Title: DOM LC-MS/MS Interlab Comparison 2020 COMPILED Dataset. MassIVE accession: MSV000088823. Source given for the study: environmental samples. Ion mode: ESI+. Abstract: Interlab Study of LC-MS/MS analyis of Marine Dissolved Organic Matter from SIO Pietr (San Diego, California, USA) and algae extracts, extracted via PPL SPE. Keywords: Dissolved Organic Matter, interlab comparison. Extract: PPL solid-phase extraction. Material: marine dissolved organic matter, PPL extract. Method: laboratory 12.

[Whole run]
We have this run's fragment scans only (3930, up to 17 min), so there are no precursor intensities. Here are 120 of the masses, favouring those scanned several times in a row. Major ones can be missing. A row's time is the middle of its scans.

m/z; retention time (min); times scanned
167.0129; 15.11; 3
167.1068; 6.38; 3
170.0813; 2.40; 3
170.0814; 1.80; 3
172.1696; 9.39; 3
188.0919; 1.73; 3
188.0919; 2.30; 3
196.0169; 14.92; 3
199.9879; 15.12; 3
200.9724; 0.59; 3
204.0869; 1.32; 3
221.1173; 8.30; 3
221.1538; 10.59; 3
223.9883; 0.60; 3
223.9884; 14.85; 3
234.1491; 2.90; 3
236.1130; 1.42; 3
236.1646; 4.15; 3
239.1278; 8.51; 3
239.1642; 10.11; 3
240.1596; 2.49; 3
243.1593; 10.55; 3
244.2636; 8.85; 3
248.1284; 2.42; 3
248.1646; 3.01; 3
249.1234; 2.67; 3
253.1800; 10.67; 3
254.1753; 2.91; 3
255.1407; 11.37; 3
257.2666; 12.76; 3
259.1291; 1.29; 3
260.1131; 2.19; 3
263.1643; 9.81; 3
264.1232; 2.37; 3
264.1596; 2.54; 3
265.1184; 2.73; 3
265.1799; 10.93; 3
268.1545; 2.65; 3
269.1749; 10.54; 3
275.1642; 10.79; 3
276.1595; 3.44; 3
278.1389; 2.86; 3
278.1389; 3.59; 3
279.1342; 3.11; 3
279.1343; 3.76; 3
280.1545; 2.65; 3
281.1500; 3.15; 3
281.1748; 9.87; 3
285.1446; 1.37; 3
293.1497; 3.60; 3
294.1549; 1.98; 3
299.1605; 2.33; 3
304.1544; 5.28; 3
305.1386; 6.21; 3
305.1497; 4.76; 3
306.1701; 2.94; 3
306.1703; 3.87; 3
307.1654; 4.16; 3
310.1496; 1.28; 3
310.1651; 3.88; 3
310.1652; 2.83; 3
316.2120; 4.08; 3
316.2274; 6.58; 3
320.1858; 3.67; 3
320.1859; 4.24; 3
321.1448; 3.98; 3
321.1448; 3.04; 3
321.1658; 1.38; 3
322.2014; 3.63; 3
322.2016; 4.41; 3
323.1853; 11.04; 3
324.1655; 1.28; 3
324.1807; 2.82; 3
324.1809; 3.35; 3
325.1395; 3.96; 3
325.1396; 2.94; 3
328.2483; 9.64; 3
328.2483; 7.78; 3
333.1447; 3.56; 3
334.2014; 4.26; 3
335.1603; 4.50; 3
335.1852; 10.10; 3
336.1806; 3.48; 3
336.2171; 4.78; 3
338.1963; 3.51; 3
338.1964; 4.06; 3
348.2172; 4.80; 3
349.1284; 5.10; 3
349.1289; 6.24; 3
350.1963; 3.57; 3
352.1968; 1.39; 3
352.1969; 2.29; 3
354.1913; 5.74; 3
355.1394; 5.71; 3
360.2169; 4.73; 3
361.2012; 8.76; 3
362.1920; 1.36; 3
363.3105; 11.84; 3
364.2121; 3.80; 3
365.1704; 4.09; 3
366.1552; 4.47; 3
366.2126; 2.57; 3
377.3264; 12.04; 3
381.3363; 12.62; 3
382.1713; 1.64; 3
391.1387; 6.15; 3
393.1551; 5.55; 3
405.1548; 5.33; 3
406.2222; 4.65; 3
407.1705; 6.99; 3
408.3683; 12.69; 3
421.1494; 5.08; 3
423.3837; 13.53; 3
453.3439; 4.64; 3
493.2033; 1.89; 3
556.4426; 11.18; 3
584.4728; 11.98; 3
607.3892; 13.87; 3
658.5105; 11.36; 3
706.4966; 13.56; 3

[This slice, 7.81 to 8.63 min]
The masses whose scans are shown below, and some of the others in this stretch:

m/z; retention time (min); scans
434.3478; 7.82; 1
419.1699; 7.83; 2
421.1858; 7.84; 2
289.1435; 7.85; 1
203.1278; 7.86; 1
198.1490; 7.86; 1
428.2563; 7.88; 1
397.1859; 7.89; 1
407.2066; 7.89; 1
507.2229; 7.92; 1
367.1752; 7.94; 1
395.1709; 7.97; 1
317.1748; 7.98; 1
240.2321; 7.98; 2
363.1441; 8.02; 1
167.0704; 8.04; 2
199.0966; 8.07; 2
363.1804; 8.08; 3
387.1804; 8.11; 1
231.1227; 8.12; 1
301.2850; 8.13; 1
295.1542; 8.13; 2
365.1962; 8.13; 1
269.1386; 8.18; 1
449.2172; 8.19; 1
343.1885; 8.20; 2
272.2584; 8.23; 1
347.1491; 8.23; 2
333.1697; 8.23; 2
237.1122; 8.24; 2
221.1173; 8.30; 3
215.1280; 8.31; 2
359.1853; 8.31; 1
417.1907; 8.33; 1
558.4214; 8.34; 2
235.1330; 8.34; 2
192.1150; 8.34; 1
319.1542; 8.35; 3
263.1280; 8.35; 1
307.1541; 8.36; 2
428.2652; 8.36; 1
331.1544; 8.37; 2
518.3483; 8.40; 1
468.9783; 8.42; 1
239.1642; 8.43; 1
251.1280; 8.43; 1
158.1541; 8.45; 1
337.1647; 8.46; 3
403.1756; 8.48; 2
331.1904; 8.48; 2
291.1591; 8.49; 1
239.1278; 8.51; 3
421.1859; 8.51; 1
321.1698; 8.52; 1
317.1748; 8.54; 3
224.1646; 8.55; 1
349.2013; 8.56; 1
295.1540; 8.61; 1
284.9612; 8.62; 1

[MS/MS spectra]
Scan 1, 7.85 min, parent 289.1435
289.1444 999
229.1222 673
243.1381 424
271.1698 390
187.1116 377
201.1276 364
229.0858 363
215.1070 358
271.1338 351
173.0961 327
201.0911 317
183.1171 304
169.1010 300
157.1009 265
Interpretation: Ion formula C17H21O4+; adduct and structure open.
Peak formulas, by exact mass:
157.1009: C12H13+
169.1010: C13H13+
173.0961: C12H13O+
183.1171: C14H15+
187.1116: C13H15O+
201.0911: C13H13O2+
201.1276: C14H17O+
215.1070: C14H15O2+
229.0858: C14H13O3+
229.1222: C15H17O2+
243.1381: C16H19O2+
271.1338: C17H19O3+
289.1444: C17H21O4+ (precursor)

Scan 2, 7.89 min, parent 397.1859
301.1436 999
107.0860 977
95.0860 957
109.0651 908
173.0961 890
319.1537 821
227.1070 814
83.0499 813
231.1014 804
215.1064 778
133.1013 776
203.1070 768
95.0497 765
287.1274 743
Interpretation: C20H29O8+; most likely C20H28O8 as [M+H]+. No structure assigned.
Peak formulas, by exact mass:
83.0499: C5H7O+
95.0497: C6H7O+
95.0860: C7H11+
107.0860: C8H11+
109.0651: C7H9O+
173.0961: C12H13O+
203.1070: C13H15O2+
215.1064: C14H15O2+
231.1014: C14H15O3+
301.1436: C18H21O4+

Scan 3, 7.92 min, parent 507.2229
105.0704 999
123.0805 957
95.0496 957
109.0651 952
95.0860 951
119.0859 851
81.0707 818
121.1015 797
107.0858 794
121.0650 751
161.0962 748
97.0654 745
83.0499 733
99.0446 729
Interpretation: Ion formula C26H35O10+; adduct and structure open.
Peak formulas, by exact mass:
81.0707: C6H9+
83.0499: C5H7O+
95.0496: C6H7O+
95.0860: C7H11+
97.0654: C6H9O+
99.0446: C5H7O2+
105.0704: C8H9+
107.0858: C8H11+
109.0651: C7H9O+
119.0859: C9H11+
121.0650: C8H9O+
161.0962: C11H13O+

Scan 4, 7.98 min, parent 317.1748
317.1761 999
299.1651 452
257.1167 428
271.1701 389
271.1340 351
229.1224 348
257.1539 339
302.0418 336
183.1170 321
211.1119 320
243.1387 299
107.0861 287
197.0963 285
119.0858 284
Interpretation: Ion formula C19H25O4+; adduct and structure open.
Peak formulas, by exact mass:
107.0861: C8H11+
119.0858: C9H11+
183.1170: C14H15+
197.0963: C14H13O+
211.1119: C15H15O+
229.1224: C15H17O2+
243.1387: C16H19O2+
257.1539: C17H21O2+
271.1340: C17H19O3+
271.1701: C18H23O2+
299.1651: C19H23O3+
317.1761: C19H25O4+ (precursor)

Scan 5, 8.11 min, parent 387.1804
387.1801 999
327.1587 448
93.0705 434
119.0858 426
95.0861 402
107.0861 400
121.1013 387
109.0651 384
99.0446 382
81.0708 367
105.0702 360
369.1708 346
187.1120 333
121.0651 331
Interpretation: C22H27O6+; most likely C22H26O6 as [M+H]+. No structure assigned.
Peak formulas, by exact mass:
81.0708: C6H9+
93.0705: C7H9+
95.0861: C7H11+
99.0446: C5H7O2+
105.0702: C8H9+
107.0861: C8H11+
109.0651: C7H9O+
119.0858: C9H11+
121.0651: C8H9O+
187.1120: C13H15O+
369.1708: C22H25O5+
387.1801: C22H27O6+ (precursor)
Candidates for C22H26O6 [M+H]+, with the chance of each:
C=C(C)C1CCC2=CC(OC2=O)C2(C)CC2C(=O)C=C(C)C(=O)C1OC(C)=O, p=8%
C=C(C)C1CCC2=CC(CC(C)=CC3(OC(C)=O)C=C(C)C(=O)C1O3)OC2=O, p=6%
CC(=O)OC1CC23OC2C2=C(C)C(=O)OC2CC3C2(C)C(=O)C=CC(C)(C)C12, p=3%
something else, p=83%

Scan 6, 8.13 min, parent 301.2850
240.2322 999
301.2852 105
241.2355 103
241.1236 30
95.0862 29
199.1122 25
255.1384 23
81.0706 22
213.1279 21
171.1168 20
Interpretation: C17H37N2O2+; most likely C17H36N2O2 as [M+H]+. No structure assigned.
Peak formulas, by exact mass:
240.2322: C15H30NO+
301.2852: C17H37N2O2+ (precursor)
Candidates for C17H36N2O2 [M+H]+, with the chance of each:
lauramidopropyl dimethylamine oxide, CCCCCCCCCCCC(=O)NCCC[N+](C)(C)[O-], p=49%
something else, p=51%

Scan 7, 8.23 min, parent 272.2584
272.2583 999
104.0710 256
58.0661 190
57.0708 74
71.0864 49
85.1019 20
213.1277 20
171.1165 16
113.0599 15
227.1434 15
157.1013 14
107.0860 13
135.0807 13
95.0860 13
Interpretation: C16H34NO2+; most likely C16H33NO2 as [M+H]+. No structure assigned. Class: Carboxylic acids and derivatives.
Peak formulas, by exact mass:
57.0708: C4H9+
58.0661: C3H8N+
71.0864: C5H11+
85.1019: C6H13+
95.0860: C7H11+
104.0710: C4H10NO2+
107.0860: C8H11+
113.0599: C6H9O2+
272.2583: C16H34NO2+ (precursor)
Candidates for C16H33NO2 [M+H]+, with the chance of each:
2-(Dodecyldimethylammonio)acetate, CCCCCCCCCCCC[N+](C)(C)CC(=O)[O-], p=47%
something else, p=53%

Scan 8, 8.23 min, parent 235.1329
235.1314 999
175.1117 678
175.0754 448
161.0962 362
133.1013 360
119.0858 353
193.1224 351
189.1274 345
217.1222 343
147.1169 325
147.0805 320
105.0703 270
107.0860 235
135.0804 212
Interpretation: Mass differences fit H2O to 217.1222, C2H2O to 193.1224, CH2O2 to 189.1274, C2H4O2 to 175.1117. Low-mass fragments fit 161.0962 C11H13O+, 147.1169 C11H15+, 119.0858 C9H11+, 107.0860 C8H11+, 105.0703 C8H9+.

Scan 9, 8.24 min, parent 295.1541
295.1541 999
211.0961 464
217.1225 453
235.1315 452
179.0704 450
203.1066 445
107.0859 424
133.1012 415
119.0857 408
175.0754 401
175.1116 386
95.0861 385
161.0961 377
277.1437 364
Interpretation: C16H23O5+; most likely C16H22O5 as [M+H]+. No structure assigned.
Peak formulas, by exact mass:
95.0861: C7H11+
107.0859: C8H11+
119.0857: C9H11+
161.0961: C11H13O+
175.0754: C11H11O2+
175.1116: C12H15O+
179.0704: C10H11O3+
203.1066: C13H15O2+
217.1225: C14H17O2+
277.1437: C16H21O4+
295.1541: C16H23O5+ (precursor)

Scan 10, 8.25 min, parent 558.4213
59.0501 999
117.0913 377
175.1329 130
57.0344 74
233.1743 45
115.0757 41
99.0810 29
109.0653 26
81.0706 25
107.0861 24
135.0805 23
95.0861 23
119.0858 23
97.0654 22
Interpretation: Likely PPG (9), CC(O)COC(C)COC(C)COC(C)COC(C)COC(C)COC(C)COC(C)COC(C)CO (C27H56O10, [M+NH4]+).
Peak formulas, by exact mass:
57.0344: C3H5O+
59.0501: C3H7O+
115.0757: C6H11O2+
117.0913: C6H13O2+
175.1329: C9H19O3+
Candidates for C27H56O10 [M+NH4]+, with the chance of each:
PPG (9), CC(O)COC(C)COC(C)COC(C)COC(C)COC(C)COC(C)COC(C)COC(C)CO, p=89%
something else, p=11%

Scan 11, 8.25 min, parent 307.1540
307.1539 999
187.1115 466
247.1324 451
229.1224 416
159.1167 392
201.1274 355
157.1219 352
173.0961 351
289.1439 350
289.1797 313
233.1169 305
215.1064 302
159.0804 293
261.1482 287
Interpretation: C17H23O5+; most likely C17H22O5 as [M+H]+. No structure assigned.
Peak formulas, by exact mass:
157.1219: C9H17O2+
159.0804: C11H11O+
159.1167: C12H15+
173.0961: C12H13O+
187.1115: C13H15O+
201.1274: C14H17O+
215.1064: C14H15O2+
229.1224: C15H17O2+
289.1439: C17H21O4+
307.1539: C17H23O5+ (precursor)

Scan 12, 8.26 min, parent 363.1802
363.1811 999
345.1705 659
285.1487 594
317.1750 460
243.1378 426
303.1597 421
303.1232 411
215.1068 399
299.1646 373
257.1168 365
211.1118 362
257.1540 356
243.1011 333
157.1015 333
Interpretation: C20H27O6+; most likely C20H26O6 as [M+H]+. No structure assigned.
Peak formulas, by exact mass:
157.1015: C12H13+
211.1118: C15H15O+
215.1068: C14H15O2+
243.1378: C16H19O2+
257.1540: C17H21O2+
285.1487: C18H21O3+
299.1646: C19H23O3+
303.1232: C17H19O5+
303.1597: C18H23O4+
317.1750: C19H25O4+
345.1705: C20H25O5+
363.1811: C20H27O6+ (precursor)

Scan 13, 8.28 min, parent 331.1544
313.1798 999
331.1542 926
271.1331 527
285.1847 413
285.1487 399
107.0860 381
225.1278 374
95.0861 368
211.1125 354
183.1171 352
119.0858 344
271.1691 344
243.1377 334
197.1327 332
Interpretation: Ion formula C19H23O5+; adduct and structure open.
Peak formulas, by exact mass:
95.0861: C7H11+
107.0860: C8H11+
119.0858: C9H11+
183.1171: C14H15+
197.1327: C15H17+
211.1125: C15H15O+
225.1278: C16H17O+
271.1331: C17H19O3+
285.1487: C18H21O3+
331.1542: C19H23O5+ (precursor)

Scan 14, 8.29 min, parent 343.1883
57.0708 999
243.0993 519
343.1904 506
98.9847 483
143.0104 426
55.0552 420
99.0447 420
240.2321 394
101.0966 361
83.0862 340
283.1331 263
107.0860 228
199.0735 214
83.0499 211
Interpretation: Tentative composition C14H32O7P+.
Peak formulas, by exact mass:
55.0552: C4H7+
57.0708: C4H9+
83.0499: C5H7O+
83.0862: C6H11+
98.9847: H4O4P+
99.0447: C5H7O2+
101.0966: C6H13O+
107.0860: C8H11+
143.0104: C2H8O5P+
199.0735: C6H16O5P+
243.0993: C8H20O6P+
343.1904: C14H32O7P+ (precursor)
Candidates for C14H31O7P [M+H]+, with the chance of each:
bis(2-butoxyethyl) 2-hydroxyethyl phosphate, CCCCOCCOP(=O)(OCCO)OCCOCCCC, p=27%
something else, p=73%

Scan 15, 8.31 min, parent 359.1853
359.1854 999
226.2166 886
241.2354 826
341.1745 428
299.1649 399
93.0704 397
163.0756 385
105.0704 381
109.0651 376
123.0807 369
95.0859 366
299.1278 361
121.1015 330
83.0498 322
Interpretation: Ion formula C21H27O5+; adduct and structure open.
Peak formulas, by exact mass:
83.0498: C5H7O+
93.0704: C7H9+
95.0859: C7H11+
105.0704: C8H9+
109.0651: C7H9O+
163.0756: C10H11O2+
299.1278: C18H19O4+
299.1649: C19H23O3+
359.1854: C21H27O5+ (precursor)
Candidates, with the chance of each:
COC1C23OC2CC2C4=C(CCC2(C)C3=CC2OC21C(C)C)C(=O)OC4 as [M+H]+, p=8%
C=C(C)C1CCC2=CC(CC(C)=CC(=O)C=C(C)C(=O)C1OC)OC2=O as [M+H]+, p=5%
picrasin B, COC1=C(C)C2CC(=O)OC3CC4C(C)CC(O)C(=O)C4(C)C(C1=O)C32C as [M+H-H2O]+, p=4%
something else, p=83%

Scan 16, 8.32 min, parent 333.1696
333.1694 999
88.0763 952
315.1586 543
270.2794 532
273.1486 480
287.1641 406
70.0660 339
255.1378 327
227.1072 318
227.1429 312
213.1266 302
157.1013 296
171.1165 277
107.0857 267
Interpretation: Mass differences fit CH2O2 to 287.1641, C2H4O2 to 273.1486, C6H10O5 to 171.1165. Low-mass fragments fit 157.1013 C12H13+, 107.0857 C8H11+, 88.0763 C4H10NO+.

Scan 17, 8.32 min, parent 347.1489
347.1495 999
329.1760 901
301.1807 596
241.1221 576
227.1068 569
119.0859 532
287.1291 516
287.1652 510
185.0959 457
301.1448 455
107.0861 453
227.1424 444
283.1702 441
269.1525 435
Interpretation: Ion formula C19H23O6+; adduct and structure open.
Peak formulas, by exact mass:
107.0861: C8H11+
119.0859: C9H11+
185.0959: C13H13O+
227.1068: C15H15O2+
287.1291: C17H19O4+
301.1448: C18H21O4+
347.1495: C19H23O6+ (precursor)

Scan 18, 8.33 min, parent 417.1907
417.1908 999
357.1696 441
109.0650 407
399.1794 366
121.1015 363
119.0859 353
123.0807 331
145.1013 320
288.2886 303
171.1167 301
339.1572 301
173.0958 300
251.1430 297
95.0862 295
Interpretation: Ion formula C23H29O7+; adduct and structure open.
Peak formulas, by exact mass:
95.0862: C7H11+
109.0650: C7H9O+
119.0859: C9H11+
145.1013: C11H13+
171.1167: C13H15+
173.0958: C12H13O+
251.1430: C18H19O+
357.1696: C21H25O5+
417.1908: C23H29O7+ (precursor)

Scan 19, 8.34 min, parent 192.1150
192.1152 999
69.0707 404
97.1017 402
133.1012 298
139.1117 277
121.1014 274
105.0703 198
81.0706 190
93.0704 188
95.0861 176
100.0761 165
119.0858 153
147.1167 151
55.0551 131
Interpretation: Low-mass fragments fit 147.1167 C11H15+, 119.0858 C9H11+, 105.0703 C8H9+, 100.0761 C5H10NO+, 97.1017 C7H13+, 95.0861 C7H11+, 93.0704 C7H9+, 81.0706 C6H9+.

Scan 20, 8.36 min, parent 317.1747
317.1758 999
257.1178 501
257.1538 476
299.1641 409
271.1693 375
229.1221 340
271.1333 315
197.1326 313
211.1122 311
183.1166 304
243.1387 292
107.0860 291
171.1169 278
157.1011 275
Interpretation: Ion formula C19H25O4+; adduct and structure open.
Peak formulas, by exact mass:
107.0860: C8H11+
157.1011: C12H13+
171.1169: C13H15+
183.1166: C14H15+
197.1326: C15H17+
211.1122: C15H15O+
229.1221: C15H17O2+
243.1387: C16H19O2+
257.1178: C16H17O3+
257.1538: C17H21O2+
271.1333: C17H19O3+
271.1693: C18H23O2+
299.1641: C19H23O3+
317.1758: C19H25O4+ (precursor)

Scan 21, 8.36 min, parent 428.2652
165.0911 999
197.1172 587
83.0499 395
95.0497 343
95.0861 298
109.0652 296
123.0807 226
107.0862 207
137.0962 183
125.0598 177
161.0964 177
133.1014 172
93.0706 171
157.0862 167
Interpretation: Tentative formulas, best first: C22H38NO7+, score 0.75. Under C22H38NO7+: fragments: 197.1172 C11H17O3+, 165.0911 C10H13O2+, 161.0964 C11H13O+, 157.0862 C8H13O3+, 137.0962 C9H13O+, 125.0598 C7H9O2+, 109.0652 C7H9O+, 107.0862 C8H11+, 95.0861 C7H11+, 95.0497 C6H7O+, 93.0706 C7H9+, 83.0499 C5H7O+.

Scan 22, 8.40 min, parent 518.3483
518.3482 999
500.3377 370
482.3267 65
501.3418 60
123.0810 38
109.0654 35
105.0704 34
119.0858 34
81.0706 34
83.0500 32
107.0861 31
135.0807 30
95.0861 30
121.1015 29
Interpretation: Ion formula C30H48NO6+; adduct and structure open.
Peak formulas, by exact mass:
81.0706: C6H9+
83.0500: C5H7O+
95.0861: C7H11+
105.0704: C8H9+
107.0861: C8H11+
109.0654: C7H9O+
119.0858: C9H11+
135.0807: C9H11O+
482.3267: C30H44NO4+
500.3377: C30H46NO5+
518.3482: C30H48NO6+ (precursor)

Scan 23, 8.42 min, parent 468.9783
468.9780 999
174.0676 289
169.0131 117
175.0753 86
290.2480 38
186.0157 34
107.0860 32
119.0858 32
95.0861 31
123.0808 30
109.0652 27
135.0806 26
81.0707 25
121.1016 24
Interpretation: Low-mass fragments fit 135.0806 C9H11O+, 119.0858 C9H11+, 109.0652 C7H9O+, 107.0860 C8H11+, 95.0861 C7H11+, 81.0707 C6H9+.

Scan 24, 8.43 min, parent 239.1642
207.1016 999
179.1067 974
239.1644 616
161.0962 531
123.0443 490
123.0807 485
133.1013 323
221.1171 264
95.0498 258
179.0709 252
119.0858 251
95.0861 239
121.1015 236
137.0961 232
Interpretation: C14H23O3+; most likely C14H22O3 as [M+H]+. No structure assigned.
Peak formulas, by exact mass:
95.0498: C6H7O+
95.0861: C7H11+
119.0858: C9H11+
123.0443: C7H7O2+
137.0961: C9H13O+
161.0962: C11H13O+
179.1067: C11H15O2+
239.1644: C14H23O3+ (precursor)

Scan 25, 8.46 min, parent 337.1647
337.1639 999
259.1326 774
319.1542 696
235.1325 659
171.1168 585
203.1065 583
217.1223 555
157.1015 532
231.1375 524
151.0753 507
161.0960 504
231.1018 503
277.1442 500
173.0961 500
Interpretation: Ion formula C18H25O6+; adduct and structure open.
Peak formulas, by exact mass:
151.0753: C9H11O2+
157.1015: C12H13+
161.0960: C11H13O+
171.1168: C13H15+
173.0961: C12H13O+
203.1065: C13H15O2+
217.1223: C14H17O2+
231.1018: C14H15O3+
277.1442: C16H21O4+
319.1542: C18H23O5+
337.1639: C18H25O6+ (precursor)

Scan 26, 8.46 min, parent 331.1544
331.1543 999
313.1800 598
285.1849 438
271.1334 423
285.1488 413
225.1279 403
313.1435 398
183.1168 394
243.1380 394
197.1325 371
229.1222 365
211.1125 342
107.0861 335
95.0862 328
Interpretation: Ion formula C19H23O5+; adduct and structure open.
Peak formulas, by exact mass:
95.0862: C7H11+
107.0861: C8H11+
183.1168: C14H15+
197.1325: C15H17+
211.1125: C15H15O+
225.1279: C16H17O+
229.1222: C15H17O2+
243.1380: C16H19O2+
271.1334: C17H19O3+
285.1488: C18H21O3+
313.1435: C19H21O4+
331.1543: C19H23O5+ (precursor)

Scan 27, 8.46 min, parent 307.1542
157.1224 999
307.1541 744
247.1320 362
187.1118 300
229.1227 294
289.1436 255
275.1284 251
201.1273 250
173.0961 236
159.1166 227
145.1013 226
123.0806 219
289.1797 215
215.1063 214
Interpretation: C17H23O5+; most likely C17H22O5 as [M+H]+. No structure assigned.
Peak formulas, by exact mass:
145.1013: C11H13+
157.1224: C9H17O2+
159.1166: C12H15+
173.0961: C12H13O+
187.1118: C13H15O+
201.1273: C14H17O+
229.1227: C15H17O2+
275.1284: C16H19O4+
289.1436: C17H21O4+
307.1541: C17H23O5+ (precursor)

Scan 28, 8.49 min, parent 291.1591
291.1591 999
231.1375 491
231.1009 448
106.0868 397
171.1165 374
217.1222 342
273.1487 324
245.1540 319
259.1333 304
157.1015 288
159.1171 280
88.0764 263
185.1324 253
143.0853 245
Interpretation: Ion formula C17H23O4+; adduct and structure open. Class: Prenol lipids.
Peak formulas, by exact mass:
143.0853: C11H11+
157.1015: C12H13+
159.1171: C12H15+
171.1165: C13H15+
185.1324: C14H17+
217.1222: C14H17O2+
245.1540: C16H21O2+
259.1333: C16H19O3+
273.1487: C17H21O3+
291.1591: C17H23O4+ (precursor)

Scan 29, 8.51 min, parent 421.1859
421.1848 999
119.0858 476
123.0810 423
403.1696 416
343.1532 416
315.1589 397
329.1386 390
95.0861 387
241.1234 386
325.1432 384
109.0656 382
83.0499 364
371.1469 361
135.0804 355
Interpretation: Tentative composition C22H29O8+.
Peak formulas, by exact mass:
83.0499: C5H7O+
95.0861: C7H11+
109.0656: C7H9O+
119.0858: C9H11+
135.0804: C9H11O+
241.1234: C16H17O2+
329.1386: C19H21O5+
421.1848: C22H29O8+ (precursor)

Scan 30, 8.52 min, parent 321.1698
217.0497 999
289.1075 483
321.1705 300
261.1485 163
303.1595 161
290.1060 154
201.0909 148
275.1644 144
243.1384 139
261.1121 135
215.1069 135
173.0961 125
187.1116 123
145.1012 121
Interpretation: C18H25O5+; most likely C18H24O5 as [M+H]+. No structure assigned.

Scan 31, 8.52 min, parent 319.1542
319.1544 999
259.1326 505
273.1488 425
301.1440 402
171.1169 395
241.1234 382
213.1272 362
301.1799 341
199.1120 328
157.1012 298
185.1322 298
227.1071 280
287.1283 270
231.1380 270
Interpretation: Ion formula C18H23O5+; adduct and structure open.
Peak formulas, by exact mass:
157.1012: C12H13+
171.1169: C13H15+
185.1322: C14H17+
199.1120: C14H15O+
213.1272: C15H17O+
227.1071: C15H15O2+
231.1380: C15H19O2+
241.1234: C16H17O2+
273.1488: C17H21O3+
287.1283: C17H19O4+
301.1440: C18H21O4+
319.1544: C18H23O5+ (precursor)

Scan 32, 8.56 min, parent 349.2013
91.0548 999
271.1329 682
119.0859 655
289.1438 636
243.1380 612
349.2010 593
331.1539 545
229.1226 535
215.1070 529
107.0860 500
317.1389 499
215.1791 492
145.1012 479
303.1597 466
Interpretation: C20H29O5+; most likely C20H28O5 as [M+H]+. No structure assigned.
Peak formulas, by exact mass:
91.0548: C7H7+
107.0860: C8H11+
119.0859: C9H11+
145.1012: C11H13+
215.1070: C14H15O2+
229.1226: C15H17O2+
243.1380: C16H19O2+
271.1329: C17H19O3+
289.1438: C17H21O4+
303.1597: C18H23O4+
349.2010: C20H29O5+ (precursor)

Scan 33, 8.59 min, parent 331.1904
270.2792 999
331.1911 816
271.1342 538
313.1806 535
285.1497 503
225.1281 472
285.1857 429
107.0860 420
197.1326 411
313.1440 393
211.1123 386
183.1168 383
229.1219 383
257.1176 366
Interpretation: Ion formula C20H27O4+; adduct and structure open.
Peak formulas, by exact mass:
107.0860: C8H11+
183.1168: C14H15+
197.1326: C15H17+
211.1123: C15H15O+
225.1281: C16H17O+
257.1176: C16H17O3+
271.1342: C17H19O3+
285.1497: C18H21O3+
285.1857: C19H25O2+
313.1806: C20H25O3+
331.1911: C20H27O4+ (precursor)

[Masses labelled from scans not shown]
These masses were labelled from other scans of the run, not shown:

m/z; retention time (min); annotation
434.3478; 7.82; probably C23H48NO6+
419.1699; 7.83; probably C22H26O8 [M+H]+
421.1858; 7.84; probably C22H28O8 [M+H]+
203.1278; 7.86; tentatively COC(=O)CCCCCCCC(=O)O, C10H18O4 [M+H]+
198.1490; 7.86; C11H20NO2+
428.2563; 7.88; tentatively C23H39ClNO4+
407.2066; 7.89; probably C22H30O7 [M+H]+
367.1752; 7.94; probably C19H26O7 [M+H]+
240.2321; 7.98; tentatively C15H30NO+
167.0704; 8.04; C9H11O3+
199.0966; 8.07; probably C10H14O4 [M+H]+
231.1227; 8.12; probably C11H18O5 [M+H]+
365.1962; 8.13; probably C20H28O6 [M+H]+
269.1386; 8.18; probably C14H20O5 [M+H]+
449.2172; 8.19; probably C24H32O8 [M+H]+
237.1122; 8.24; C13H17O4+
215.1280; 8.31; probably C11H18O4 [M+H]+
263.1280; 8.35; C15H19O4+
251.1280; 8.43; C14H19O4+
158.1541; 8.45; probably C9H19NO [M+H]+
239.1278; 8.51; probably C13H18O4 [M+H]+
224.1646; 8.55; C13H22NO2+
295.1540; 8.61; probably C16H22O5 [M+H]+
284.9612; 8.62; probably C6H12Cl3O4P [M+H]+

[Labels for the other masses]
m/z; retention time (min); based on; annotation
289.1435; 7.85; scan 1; C17H21O4+
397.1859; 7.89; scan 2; probably C20H28O8 [M+H]+
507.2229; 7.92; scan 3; C26H35O10+
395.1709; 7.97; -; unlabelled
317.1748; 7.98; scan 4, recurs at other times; C19H25O4+ (perhaps background, or a peak's tail)
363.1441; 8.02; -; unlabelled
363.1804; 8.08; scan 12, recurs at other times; probably C20H26O6 [M+H]+ (perhaps background, or a peak's tail)
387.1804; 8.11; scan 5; probably C22H26O6 [M+H]+
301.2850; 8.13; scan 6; probably C17H36N2O2 [M+H]+
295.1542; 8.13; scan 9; probably C16H22O5 [M+H]+
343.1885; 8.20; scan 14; tentatively C14H32O7P+
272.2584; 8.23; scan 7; probably C16H33NO2 [M+H]+
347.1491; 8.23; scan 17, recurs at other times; C19H23O6+ (perhaps background, or a peak's tail)
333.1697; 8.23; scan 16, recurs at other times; unlabelled (perhaps background, or a peak's tail)
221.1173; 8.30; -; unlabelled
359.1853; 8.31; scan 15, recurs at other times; C21H27O5+ (perhaps background, or a peak's tail)
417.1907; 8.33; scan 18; C23H29O7+
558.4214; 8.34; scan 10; likely PPG (9), C27H56O10 [M+NH4]+, usually a lab contaminant
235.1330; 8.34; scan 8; unlabelled
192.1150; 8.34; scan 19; unlabelled
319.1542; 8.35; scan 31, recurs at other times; C18H23O5+ (perhaps background, or a peak's tail)
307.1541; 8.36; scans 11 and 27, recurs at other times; probably C17H22O5 [M+H]+ (perhaps background, or a peak's tail)
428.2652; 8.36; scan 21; unlabelled
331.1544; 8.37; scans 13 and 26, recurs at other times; C19H23O5+ (perhaps background, or a peak's tail)
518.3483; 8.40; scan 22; C30H48NO6+
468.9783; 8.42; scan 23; unlabelled
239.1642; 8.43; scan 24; probably C14H22O3 [M+H]+
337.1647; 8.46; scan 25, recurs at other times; C18H25O6+ (perhaps background, or a peak's tail)
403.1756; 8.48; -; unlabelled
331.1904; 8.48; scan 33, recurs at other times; C20H27O4+ (perhaps background, or a peak's tail)
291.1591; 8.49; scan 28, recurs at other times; C17H23O4+ (perhaps background, or a peak's tail)
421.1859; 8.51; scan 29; tentatively C22H29O8+
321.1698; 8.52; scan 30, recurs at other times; probably C18H24O5 [M+H]+ (perhaps background, or a peak's tail)
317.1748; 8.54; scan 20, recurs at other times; C19H25O4+ (perhaps background, or a peak's tail)
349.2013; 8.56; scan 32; probably C20H28O5 [M+H]+